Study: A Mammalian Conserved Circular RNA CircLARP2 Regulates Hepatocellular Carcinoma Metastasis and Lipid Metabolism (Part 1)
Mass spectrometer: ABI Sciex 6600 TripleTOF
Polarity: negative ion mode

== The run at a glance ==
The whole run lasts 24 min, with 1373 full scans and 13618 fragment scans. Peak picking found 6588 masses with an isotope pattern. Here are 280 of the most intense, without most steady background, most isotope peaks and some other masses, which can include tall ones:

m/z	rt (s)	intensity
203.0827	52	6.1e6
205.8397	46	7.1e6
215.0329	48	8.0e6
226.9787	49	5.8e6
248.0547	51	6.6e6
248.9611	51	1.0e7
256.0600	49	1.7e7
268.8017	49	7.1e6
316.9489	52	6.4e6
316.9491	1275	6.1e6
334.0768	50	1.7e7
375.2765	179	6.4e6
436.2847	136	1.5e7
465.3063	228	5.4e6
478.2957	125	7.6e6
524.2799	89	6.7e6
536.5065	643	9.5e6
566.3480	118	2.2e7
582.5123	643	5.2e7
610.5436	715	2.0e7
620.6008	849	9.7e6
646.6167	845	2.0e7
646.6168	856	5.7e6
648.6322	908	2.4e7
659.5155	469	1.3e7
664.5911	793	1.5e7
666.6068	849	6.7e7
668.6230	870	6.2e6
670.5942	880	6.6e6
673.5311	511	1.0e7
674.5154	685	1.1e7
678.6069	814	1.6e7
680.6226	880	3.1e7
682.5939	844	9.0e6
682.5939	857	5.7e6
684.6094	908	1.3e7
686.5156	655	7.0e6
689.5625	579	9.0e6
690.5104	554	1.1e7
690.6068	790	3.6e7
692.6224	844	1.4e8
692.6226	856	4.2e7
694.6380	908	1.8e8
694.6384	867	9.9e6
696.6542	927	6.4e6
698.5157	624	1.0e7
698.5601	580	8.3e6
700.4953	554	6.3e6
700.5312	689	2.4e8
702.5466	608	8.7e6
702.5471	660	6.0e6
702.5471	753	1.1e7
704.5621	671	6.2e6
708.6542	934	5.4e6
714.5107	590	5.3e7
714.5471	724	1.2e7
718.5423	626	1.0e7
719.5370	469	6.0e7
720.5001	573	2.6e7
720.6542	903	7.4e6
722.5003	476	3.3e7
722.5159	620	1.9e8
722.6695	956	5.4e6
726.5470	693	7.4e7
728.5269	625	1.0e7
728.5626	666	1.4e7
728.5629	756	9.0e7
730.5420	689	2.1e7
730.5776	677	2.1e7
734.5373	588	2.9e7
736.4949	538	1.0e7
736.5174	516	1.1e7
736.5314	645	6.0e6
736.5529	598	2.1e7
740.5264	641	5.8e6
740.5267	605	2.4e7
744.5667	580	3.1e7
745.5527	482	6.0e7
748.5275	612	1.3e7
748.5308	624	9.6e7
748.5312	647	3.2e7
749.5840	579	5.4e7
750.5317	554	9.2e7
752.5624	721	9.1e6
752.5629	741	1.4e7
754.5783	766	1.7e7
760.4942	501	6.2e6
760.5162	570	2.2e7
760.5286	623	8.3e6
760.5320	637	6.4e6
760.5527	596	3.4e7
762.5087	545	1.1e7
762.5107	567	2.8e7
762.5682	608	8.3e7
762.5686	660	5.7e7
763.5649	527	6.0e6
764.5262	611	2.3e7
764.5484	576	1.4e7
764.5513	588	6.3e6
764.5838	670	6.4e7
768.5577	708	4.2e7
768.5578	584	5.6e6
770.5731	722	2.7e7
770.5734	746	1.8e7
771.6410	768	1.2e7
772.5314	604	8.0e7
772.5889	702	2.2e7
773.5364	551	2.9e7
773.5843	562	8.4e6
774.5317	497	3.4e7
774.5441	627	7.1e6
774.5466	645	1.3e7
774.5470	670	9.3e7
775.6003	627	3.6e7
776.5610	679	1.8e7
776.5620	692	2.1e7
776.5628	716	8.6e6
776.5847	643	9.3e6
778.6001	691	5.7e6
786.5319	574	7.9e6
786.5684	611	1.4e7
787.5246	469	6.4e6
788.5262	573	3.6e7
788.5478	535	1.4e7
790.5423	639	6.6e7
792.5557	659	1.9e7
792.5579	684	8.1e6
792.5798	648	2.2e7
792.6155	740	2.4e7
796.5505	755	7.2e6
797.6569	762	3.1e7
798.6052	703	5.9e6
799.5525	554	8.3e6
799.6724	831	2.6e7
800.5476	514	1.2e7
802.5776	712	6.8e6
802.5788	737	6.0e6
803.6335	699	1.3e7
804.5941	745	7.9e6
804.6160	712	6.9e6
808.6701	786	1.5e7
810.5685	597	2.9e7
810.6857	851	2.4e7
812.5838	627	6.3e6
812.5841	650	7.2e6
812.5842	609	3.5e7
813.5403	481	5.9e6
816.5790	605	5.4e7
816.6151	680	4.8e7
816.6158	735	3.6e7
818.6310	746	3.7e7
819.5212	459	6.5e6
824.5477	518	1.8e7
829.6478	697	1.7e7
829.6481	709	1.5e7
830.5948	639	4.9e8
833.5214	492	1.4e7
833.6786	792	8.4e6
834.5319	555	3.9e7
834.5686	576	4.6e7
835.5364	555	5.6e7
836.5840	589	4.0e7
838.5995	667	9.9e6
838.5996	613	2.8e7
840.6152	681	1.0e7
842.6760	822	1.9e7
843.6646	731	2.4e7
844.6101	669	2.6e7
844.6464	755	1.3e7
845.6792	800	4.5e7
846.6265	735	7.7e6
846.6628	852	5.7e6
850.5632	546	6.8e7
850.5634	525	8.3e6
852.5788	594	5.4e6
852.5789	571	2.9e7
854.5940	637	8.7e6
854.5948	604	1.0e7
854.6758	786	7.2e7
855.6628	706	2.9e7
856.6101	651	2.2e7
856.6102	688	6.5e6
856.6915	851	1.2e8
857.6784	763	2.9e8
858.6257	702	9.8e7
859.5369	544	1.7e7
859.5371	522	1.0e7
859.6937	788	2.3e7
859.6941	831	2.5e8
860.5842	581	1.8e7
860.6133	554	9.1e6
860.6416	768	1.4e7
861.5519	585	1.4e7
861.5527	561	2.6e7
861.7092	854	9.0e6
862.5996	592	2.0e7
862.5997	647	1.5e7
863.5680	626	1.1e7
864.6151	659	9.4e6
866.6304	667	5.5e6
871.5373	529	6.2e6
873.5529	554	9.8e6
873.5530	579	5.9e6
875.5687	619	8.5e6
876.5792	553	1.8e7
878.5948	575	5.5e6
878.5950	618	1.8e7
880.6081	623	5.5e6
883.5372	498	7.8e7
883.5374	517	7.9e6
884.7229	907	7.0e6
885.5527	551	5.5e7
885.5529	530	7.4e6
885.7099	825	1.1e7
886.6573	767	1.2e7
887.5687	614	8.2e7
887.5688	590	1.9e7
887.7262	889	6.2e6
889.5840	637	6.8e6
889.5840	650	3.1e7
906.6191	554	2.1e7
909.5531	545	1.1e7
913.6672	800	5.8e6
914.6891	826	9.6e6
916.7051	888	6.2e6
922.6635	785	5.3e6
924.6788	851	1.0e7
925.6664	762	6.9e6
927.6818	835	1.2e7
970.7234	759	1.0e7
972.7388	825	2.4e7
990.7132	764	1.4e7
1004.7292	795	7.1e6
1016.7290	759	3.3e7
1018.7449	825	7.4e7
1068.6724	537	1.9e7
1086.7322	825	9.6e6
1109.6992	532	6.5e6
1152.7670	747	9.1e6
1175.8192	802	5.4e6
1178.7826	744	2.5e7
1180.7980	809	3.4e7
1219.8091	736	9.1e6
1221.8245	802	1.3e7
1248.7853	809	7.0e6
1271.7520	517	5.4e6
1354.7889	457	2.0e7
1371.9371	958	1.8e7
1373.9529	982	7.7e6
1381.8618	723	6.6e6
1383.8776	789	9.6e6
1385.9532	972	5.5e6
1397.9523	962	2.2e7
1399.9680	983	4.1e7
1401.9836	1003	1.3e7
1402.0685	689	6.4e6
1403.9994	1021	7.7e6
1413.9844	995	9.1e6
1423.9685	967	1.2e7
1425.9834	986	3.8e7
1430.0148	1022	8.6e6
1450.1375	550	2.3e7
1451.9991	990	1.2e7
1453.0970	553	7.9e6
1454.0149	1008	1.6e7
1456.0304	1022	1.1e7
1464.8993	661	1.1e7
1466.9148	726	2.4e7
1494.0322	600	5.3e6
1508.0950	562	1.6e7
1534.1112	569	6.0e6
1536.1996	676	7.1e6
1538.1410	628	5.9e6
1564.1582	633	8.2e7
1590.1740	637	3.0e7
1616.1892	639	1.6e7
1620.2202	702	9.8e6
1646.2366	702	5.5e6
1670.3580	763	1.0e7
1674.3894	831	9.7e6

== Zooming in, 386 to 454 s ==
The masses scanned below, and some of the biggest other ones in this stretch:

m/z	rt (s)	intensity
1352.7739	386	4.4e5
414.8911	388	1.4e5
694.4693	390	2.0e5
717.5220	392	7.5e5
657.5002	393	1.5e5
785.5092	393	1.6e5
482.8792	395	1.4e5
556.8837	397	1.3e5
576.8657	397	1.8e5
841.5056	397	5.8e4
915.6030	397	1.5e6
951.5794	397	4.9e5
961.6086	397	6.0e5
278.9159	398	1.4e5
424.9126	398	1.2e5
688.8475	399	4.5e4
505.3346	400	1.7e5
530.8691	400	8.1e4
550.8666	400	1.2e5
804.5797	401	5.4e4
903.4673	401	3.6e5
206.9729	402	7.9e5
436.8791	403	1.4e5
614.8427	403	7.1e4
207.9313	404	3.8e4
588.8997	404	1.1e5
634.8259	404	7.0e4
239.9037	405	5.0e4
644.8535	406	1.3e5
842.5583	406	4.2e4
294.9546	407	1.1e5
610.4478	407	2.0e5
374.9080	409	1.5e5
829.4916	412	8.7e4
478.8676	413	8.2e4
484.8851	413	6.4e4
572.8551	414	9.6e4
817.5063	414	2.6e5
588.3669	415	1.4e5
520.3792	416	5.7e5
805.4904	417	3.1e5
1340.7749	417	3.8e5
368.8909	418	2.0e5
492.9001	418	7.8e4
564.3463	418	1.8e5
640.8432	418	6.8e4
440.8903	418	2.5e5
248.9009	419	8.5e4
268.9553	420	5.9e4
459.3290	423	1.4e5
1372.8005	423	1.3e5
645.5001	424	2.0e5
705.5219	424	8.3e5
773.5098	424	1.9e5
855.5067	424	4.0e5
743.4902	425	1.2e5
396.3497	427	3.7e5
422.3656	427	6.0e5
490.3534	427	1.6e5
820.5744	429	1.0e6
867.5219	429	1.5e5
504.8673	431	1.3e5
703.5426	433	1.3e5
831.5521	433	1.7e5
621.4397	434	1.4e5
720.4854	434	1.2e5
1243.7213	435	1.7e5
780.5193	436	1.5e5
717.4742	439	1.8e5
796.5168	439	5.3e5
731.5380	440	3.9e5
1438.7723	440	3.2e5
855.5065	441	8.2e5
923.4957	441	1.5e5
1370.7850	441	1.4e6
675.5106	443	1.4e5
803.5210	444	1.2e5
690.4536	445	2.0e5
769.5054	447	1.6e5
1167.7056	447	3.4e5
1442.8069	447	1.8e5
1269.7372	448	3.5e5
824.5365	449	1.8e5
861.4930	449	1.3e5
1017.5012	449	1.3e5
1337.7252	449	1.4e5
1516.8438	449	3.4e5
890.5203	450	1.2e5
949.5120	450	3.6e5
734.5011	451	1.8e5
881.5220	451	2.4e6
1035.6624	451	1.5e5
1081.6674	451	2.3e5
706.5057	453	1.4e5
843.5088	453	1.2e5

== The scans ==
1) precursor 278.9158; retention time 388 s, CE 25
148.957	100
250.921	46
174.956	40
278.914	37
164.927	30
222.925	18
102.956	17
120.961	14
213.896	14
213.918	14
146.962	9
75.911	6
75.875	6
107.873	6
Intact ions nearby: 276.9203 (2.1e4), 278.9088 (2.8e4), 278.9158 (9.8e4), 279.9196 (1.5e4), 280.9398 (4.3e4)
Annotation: Reads as inorganic or metal-containing ion.

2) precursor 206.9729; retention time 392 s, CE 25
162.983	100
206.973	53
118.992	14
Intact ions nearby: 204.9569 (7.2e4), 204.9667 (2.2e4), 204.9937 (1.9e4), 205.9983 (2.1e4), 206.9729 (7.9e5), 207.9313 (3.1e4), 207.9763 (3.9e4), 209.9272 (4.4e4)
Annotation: Reads as inorganic or metal-containing ion.

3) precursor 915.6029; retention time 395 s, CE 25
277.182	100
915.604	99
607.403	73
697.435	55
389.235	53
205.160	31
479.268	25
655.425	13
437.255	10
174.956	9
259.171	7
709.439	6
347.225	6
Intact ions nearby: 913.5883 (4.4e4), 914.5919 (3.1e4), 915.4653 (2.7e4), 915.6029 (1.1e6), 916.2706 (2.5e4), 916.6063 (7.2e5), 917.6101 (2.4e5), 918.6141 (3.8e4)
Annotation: [M-H]- of C56H84O10; best candidate, uncertain: CC(C)(C)c1cc(CCC(=O)OCC(CO)(COC(=O)CCc2cc(C(C)(C)C)c(O)c(C(C)(C)C)c2)COC(=O)CCc2cc(C(C)(C)C)c(O)c(C(C)(C)C)c2)cc(C(C)(C)C)c1O.
Candidates for C56H84O10 [M-H]-, with the chance of each: CC(C)(C)c1cc(CCC(=O)OCC(CO)(COC(=O)CCc2cc(C(C)(C)C)c(O)c(C(C)(C)C)c2)COC(=O)CCc2cc(C(C)(C)C)c(O)c(C(C)(C)C)c2)cc(C(C)(C)C)c1O, p=0.62 | something else, p=0.38
Peak formulas, by exact mass: 205.160: C14H21O- | 259.171: C17H23O2- | 277.182: C17H25O3- | 389.235: C23H33O5- | 437.255: C24H37O7- | 479.268: C26H39O8- | 607.403: C38H55O6- | 655.425: C39H59O8- | 697.435: C41H61O9- | 915.604: precursor

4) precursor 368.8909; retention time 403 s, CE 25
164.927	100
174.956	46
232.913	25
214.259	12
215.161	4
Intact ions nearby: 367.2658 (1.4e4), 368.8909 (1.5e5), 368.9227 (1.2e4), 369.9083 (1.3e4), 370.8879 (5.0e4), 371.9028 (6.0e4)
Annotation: Reads as inorganic or metal-containing ion.

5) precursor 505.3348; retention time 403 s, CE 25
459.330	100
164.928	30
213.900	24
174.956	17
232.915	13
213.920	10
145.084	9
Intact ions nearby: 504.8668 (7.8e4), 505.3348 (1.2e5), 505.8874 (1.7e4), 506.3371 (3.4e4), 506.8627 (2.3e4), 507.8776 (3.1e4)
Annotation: The ion is C33H45O4-. This scan alone may not settle the call.

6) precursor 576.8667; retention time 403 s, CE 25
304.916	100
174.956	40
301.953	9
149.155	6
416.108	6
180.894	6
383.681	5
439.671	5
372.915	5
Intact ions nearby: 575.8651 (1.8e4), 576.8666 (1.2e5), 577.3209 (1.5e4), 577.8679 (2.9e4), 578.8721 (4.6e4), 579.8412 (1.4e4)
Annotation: Reads as inorganic or metal-containing ion.

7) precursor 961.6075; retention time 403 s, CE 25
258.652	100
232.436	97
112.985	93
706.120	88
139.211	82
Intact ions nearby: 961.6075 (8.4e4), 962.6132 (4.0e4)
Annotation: Appears at about the same time as scan 3, and the two masses fit one molecule, C56H84O10, as [M-H]- there and [M+HCOO]- here. So this ion is probably C57H85O12-.

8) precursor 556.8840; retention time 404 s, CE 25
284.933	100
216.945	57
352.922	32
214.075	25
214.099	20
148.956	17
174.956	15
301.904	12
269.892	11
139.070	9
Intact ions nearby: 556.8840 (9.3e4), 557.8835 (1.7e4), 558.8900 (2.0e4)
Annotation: Reads as inorganic or metal-containing ion.

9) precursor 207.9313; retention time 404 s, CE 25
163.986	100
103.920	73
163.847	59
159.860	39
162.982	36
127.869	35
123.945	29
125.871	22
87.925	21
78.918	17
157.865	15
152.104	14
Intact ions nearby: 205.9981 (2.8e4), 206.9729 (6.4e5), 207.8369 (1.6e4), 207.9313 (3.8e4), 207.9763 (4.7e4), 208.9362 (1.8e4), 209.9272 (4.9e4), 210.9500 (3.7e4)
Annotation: Reads as inorganic or metal-containing ion. The spectrum may be mixed.

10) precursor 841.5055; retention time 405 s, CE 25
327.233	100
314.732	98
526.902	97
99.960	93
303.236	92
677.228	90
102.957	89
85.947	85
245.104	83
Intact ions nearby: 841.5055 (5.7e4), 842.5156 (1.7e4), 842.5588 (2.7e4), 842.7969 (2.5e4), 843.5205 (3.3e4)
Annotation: Best ion formula, uncertain: C48H74O10P-.

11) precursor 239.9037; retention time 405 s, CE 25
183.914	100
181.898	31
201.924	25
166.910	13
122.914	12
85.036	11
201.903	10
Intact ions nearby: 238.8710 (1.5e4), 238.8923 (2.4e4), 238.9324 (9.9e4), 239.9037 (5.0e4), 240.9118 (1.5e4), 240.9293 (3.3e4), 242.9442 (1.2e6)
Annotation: Reads as inorganic or metal-containing ion.

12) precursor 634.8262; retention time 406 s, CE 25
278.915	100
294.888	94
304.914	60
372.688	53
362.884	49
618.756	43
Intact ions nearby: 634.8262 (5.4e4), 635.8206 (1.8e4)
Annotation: Reads as inorganic or metal-containing ion.

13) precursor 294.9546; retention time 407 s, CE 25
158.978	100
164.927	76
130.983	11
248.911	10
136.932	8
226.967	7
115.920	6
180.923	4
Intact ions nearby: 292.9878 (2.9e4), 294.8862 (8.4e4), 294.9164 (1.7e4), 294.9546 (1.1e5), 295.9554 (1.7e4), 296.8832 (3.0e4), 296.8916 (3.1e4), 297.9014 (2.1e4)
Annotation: Reads as inorganic or metal-containing ion.

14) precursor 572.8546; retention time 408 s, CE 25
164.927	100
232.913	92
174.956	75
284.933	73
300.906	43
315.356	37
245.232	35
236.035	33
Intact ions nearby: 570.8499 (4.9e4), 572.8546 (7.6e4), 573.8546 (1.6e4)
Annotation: Reads as inorganic or metal-containing ion.

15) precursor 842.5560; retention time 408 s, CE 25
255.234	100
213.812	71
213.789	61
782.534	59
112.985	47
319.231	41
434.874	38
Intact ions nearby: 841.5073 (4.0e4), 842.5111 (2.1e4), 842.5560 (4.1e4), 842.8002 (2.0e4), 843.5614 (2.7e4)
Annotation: Best ion formula, uncertain: C45H81NO11P-. This scan alone may not settle the call. Much of the strong signal is not assigned to this ion. The spectrum may be mixed.

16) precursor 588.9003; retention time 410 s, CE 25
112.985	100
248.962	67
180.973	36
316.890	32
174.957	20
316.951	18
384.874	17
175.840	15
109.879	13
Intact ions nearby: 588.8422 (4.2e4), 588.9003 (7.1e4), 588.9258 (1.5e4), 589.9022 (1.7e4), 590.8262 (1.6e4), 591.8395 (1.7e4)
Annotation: Reads as inorganic or metal-containing ion.

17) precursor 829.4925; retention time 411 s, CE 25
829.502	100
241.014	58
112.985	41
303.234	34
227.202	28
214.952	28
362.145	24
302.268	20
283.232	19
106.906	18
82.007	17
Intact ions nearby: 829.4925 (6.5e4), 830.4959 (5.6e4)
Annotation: [M-H]- of PI 14:0_20:4, C43H75O13P (rule-based lipid annotation).
Peak formulas, by exact mass: 82.007: C4H2O2-• | 227.202: C14H27O2- | 303.234: C20H31O2-

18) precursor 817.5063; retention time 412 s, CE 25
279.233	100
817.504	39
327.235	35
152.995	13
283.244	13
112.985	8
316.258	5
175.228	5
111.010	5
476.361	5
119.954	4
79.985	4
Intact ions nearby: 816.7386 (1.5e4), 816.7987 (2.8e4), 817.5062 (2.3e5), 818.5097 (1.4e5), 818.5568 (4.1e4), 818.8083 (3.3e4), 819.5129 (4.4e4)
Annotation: The fragments point to phosphatidylglycerol (or its isomer BMP): PG 18:2_22:6, C46H75O10P, [M-H]-. Double-bond positions are not determined.
Peak formulas, by exact mass: 111.010: C5H3O3- | 152.995: C3H6O5P- | 279.233: C18H31O2- | 283.244: C21H31- | 327.235: C22H31O2- | 817.504: precursor

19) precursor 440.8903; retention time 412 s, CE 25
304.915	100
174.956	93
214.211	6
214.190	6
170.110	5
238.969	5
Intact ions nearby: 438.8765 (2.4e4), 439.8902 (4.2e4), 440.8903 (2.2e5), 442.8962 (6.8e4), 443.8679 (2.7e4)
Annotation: Reads as inorganic or metal-containing ion. This scan alone may not settle the call.

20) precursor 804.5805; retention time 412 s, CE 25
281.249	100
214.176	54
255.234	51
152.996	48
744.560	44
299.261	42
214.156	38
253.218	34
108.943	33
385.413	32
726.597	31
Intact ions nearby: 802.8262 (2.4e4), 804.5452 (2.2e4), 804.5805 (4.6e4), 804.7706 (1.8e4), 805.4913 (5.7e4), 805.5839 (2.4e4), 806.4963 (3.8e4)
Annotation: PC 16:0_18:1, C42H82NO8P, [M+HCOO]-; phosphatidylcholine by its class-specific fragments.
Peak formulas, by exact mass: 152.996: C3H6O5P- | 253.218: C16H29O2- | 255.234: C16H31O2- | 281.249: C18H33O2- | 299.261: C18H35O3-

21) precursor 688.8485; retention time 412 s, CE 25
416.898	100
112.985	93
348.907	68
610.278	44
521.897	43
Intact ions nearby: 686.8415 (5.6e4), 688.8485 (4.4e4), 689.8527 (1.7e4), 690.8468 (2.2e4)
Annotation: Reads as inorganic or metal-containing ion.

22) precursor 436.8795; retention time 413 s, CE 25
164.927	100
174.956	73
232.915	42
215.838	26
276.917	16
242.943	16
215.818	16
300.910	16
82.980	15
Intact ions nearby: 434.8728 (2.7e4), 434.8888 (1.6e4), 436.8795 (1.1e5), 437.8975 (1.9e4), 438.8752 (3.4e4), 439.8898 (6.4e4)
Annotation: Reads as inorganic or metal-containing ion.

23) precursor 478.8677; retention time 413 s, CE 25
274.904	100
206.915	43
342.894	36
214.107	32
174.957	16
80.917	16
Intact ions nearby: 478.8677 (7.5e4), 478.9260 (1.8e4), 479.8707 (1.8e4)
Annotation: Reads as inorganic or metal-containing ion.

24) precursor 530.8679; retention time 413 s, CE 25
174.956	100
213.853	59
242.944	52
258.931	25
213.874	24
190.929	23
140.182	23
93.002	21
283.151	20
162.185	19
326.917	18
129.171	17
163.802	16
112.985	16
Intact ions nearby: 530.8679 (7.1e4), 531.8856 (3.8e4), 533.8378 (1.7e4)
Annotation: Reads as inorganic or metal-containing ion.

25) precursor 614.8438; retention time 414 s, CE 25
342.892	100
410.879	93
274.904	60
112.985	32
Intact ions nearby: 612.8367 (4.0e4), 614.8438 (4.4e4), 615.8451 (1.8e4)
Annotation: Reads as inorganic or metal-containing ion.

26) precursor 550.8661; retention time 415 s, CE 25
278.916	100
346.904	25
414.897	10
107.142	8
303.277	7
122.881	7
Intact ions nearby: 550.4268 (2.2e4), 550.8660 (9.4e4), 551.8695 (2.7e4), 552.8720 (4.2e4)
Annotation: Reads as inorganic or metal-containing ion.

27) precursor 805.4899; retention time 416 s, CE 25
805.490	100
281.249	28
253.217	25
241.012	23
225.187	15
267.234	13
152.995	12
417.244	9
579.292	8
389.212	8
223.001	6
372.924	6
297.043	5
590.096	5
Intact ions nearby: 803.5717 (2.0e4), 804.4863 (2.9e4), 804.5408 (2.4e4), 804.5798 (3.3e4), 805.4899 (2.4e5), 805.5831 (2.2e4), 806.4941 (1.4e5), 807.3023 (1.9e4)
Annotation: Fragments are those of a phosphatidylinositol. Mass fits PI 32:2, C41H75O13P, as [M-H]-. Only the total of carbons and double bonds is known.
Peak formulas, by exact mass: 152.995: C3H6O5P- | 225.187: C14H25O2- | 241.012: C6H10O8P- | 253.217: C16H29O2- | 267.234: C17H31O2- | 281.249: C18H33O2- | 389.212: C19H34O6P- | 805.490: precursor

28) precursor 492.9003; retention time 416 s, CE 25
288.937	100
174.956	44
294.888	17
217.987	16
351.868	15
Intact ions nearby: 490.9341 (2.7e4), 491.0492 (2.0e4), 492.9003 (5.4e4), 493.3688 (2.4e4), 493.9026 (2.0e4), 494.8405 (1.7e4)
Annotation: Reads as inorganic or metal-containing ion.

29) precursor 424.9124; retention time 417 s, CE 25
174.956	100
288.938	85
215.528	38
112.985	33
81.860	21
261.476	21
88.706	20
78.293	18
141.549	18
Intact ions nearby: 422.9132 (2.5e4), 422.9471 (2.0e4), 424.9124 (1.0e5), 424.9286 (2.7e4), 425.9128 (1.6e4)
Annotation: Reads as inorganic or metal-containing ion.

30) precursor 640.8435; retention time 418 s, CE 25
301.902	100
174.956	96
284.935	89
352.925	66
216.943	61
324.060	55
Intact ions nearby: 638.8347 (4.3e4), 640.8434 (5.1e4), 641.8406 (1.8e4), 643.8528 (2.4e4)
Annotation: Reads as inorganic or metal-containing ion.

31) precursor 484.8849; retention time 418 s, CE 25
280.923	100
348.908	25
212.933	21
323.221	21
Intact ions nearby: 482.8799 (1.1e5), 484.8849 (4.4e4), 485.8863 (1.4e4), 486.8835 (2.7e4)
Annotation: Reads as inorganic or metal-containing ion.

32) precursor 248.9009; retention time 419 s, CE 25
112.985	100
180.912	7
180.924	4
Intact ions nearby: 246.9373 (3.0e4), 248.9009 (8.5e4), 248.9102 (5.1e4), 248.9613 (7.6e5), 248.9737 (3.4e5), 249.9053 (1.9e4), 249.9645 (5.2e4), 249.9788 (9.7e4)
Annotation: Reads as inorganic or metal-containing ion. The spectrum may be mixed.

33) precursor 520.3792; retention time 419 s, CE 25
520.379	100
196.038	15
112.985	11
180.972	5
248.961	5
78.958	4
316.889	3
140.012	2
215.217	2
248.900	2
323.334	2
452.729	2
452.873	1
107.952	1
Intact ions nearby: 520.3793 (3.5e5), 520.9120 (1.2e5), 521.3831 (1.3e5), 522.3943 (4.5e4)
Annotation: A weak lead: LPE O-22:1, C27H56NO6P, [M-H]-.

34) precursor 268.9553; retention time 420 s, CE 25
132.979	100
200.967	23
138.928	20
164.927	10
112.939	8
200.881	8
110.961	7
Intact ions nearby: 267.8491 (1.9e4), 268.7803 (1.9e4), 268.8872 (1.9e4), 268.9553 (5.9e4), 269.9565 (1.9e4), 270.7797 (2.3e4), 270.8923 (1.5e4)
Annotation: Reads as inorganic or metal-containing ion.

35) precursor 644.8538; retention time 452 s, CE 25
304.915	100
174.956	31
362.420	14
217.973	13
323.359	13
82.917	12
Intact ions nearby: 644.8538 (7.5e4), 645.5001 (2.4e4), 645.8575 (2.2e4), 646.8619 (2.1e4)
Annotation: Reads as inorganic or metal-containing ion.

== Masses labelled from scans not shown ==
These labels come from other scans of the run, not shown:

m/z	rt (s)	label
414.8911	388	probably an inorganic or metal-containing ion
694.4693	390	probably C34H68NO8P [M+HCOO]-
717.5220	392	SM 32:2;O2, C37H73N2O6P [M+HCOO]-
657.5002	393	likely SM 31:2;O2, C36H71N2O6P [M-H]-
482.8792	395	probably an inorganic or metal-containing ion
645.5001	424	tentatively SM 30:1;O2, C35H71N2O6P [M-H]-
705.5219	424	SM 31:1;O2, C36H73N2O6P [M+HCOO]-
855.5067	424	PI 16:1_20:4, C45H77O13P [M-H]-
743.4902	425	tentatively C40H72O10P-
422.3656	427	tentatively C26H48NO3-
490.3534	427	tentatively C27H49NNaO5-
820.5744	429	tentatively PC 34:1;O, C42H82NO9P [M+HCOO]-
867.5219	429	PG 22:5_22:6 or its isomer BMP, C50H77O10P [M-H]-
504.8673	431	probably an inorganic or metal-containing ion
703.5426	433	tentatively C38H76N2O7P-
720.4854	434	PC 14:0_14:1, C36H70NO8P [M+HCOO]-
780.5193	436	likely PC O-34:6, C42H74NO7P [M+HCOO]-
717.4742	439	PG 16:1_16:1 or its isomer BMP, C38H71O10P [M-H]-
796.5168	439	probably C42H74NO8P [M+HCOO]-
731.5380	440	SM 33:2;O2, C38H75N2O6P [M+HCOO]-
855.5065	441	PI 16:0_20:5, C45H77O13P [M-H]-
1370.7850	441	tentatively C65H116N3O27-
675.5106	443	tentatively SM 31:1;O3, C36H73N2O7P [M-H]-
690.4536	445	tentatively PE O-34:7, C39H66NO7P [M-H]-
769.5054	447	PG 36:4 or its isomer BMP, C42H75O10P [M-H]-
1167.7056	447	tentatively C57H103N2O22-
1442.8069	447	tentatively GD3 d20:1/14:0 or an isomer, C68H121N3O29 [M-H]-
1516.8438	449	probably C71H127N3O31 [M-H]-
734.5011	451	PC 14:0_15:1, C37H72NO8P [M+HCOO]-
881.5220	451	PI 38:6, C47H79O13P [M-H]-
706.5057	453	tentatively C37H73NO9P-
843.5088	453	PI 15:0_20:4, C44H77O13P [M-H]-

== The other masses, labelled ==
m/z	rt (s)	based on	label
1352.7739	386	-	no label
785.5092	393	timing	probably [M+HCOO+HCOONa]- of the molecule that gives 717.5220 (SM 32:2;O2)
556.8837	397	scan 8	probably an inorganic or metal-containing ion
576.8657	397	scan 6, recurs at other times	probably an inorganic or metal-containing ion (perhaps background, or a peak's tail)
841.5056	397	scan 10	tentatively C48H74O10P-
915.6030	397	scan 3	tentatively CC(C)(C)c1cc(CCC(=O)OCC(CO)(COC(=O)CCc2cc(C(C)(C)C)c(O)c(C(C)(C)C)c2)COC(=O)CCc2cc(C(C)(C)C)c(O)c(C(C)(C)C)c2)cc(C(C)(C)C)c1O, C56H84O10 [M-H]-, usually a lab contaminant
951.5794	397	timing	probably [M+Cl]- of the molecule that gives 915.6030 (C56H84O10), usually a lab contaminant
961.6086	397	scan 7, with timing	probably [M+HCOO]- of the molecule that gives 915.6030 (C56H84O10), usually a lab contaminant
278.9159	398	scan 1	probably an inorganic or metal-containing ion
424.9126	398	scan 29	probably an inorganic or metal-containing ion
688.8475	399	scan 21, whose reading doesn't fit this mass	no label
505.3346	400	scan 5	probably C33H45O4-
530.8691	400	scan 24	probably an inorganic or metal-containing ion
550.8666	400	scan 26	probably an inorganic or metal-containing ion
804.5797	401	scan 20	PC 16:0_18:1, C42H82NO8P [M+HCOO]-
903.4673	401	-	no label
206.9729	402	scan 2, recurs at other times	probably an inorganic or metal-containing ion (perhaps background, or a peak's tail)
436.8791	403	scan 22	probably an inorganic or metal-containing ion
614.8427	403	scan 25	probably an inorganic or metal-containing ion
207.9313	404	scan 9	probably an inorganic or metal-containing ion
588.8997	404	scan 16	probably an inorganic or metal-containing ion
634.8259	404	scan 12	probably an inorganic or metal-containing ion
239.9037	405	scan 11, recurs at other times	probably an inorganic or metal-containing ion (perhaps background, or a peak's tail)
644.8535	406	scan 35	probably an inorganic or metal-containing ion
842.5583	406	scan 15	tentatively C45H81NO11P- (the spectrum may be mixed)
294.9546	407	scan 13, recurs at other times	probably an inorganic or metal-containing ion (perhaps background, or a peak's tail)
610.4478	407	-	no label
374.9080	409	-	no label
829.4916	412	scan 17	PI 14:0_20:4, C43H75O13P [M-H]-
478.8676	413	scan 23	probably an inorganic or metal-containing ion
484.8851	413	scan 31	probably an inorganic or metal-containing ion
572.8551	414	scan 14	probably an inorganic or metal-containing ion
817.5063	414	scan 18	PG 18:2_22:6 or its isomer BMP, C46H75O10P [M-H]-
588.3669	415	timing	probably [M-H+HCOONa]- of the molecule that gives 520.3792 (tentatively LPE O-22:1)
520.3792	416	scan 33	tentatively LPE O-22:1, C27H56NO6P [M-H]-
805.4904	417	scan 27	PI 32:2, C41H75O13P [M-H]-
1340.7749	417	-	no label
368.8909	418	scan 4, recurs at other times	probably an inorganic or metal-containing ion (perhaps background, or a peak's tail)
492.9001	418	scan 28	probably an inorganic or metal-containing ion
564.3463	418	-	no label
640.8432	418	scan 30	probably an inorganic or metal-containing ion
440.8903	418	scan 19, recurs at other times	probably an inorganic or metal-containing ion (perhaps background, or a peak's tail)
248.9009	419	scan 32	probably an inorganic or metal-containing ion
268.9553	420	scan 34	probably an inorganic or metal-containing ion
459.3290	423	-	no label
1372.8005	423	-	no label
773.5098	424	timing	probably [M+HCOO+HCOONa]- of the molecule that gives 705.5219 (SM 31:1;O2)
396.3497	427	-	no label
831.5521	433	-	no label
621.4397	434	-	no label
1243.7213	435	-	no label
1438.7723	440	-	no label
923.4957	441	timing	probably [M-H+HCOONa]- of the molecule that gives 855.5065 (PI 16:0_20:5)
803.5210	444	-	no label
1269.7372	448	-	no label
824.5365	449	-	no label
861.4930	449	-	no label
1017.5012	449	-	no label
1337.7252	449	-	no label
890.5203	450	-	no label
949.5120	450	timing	probably [M-H+HCOONa]- of the molecule that gives 881.5220 (PI 38:6)
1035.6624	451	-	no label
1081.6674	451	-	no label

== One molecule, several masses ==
- At 392 s, 2 masses probably come from one molecule, SM 32:2;O2 (C37H73N2O6P): 717.5220 [M+HCOO]- and 785.5092 [M+HCOO+HCOONa]-.
- At 397 s, 3 masses probably come from one molecule, tentatively CC(C)(C)c1cc(CCC(=O)OCC(CO)(COC(=O)CCc2cc(C(C)(C)C)c(O)c(C(C)(C)C)c2)COC(=O)CCc2cc(C(C)(C)C)c(O)c(C(C)(C)C)c2)cc(C(C)(C)C)c1O (C56H84O10), usually a lab contaminant: 915.6030 [M-H]-, 961.6086 [M+HCOO]- and 951.5794 [M+Cl]-.
- At 416 s, 2 masses probably come from one molecule, tentatively LPE O-22:1 (C27H56NO6P): 520.3792 [M-H]- and 588.3669 [M-H+HCOONa]-.
- At 424 s, 2 masses probably come from one molecule, SM 31:1;O2 (C36H73N2O6P): 705.5219 [M+HCOO]- and 773.5098 [M+HCOO+HCOONa]-.
- At 441 s, 2 masses probably come from one molecule, PI 16:0_20:5 (C45H77O13P): 855.5065 [M-H]- and 923.4957 [M-H+HCOONa]-.
- At 451 s, 2 masses probably come from one molecule, PI 38:6 (C47H79O13P): 881.5220 [M-H]- and 949.5120 [M-H+HCOONa]-.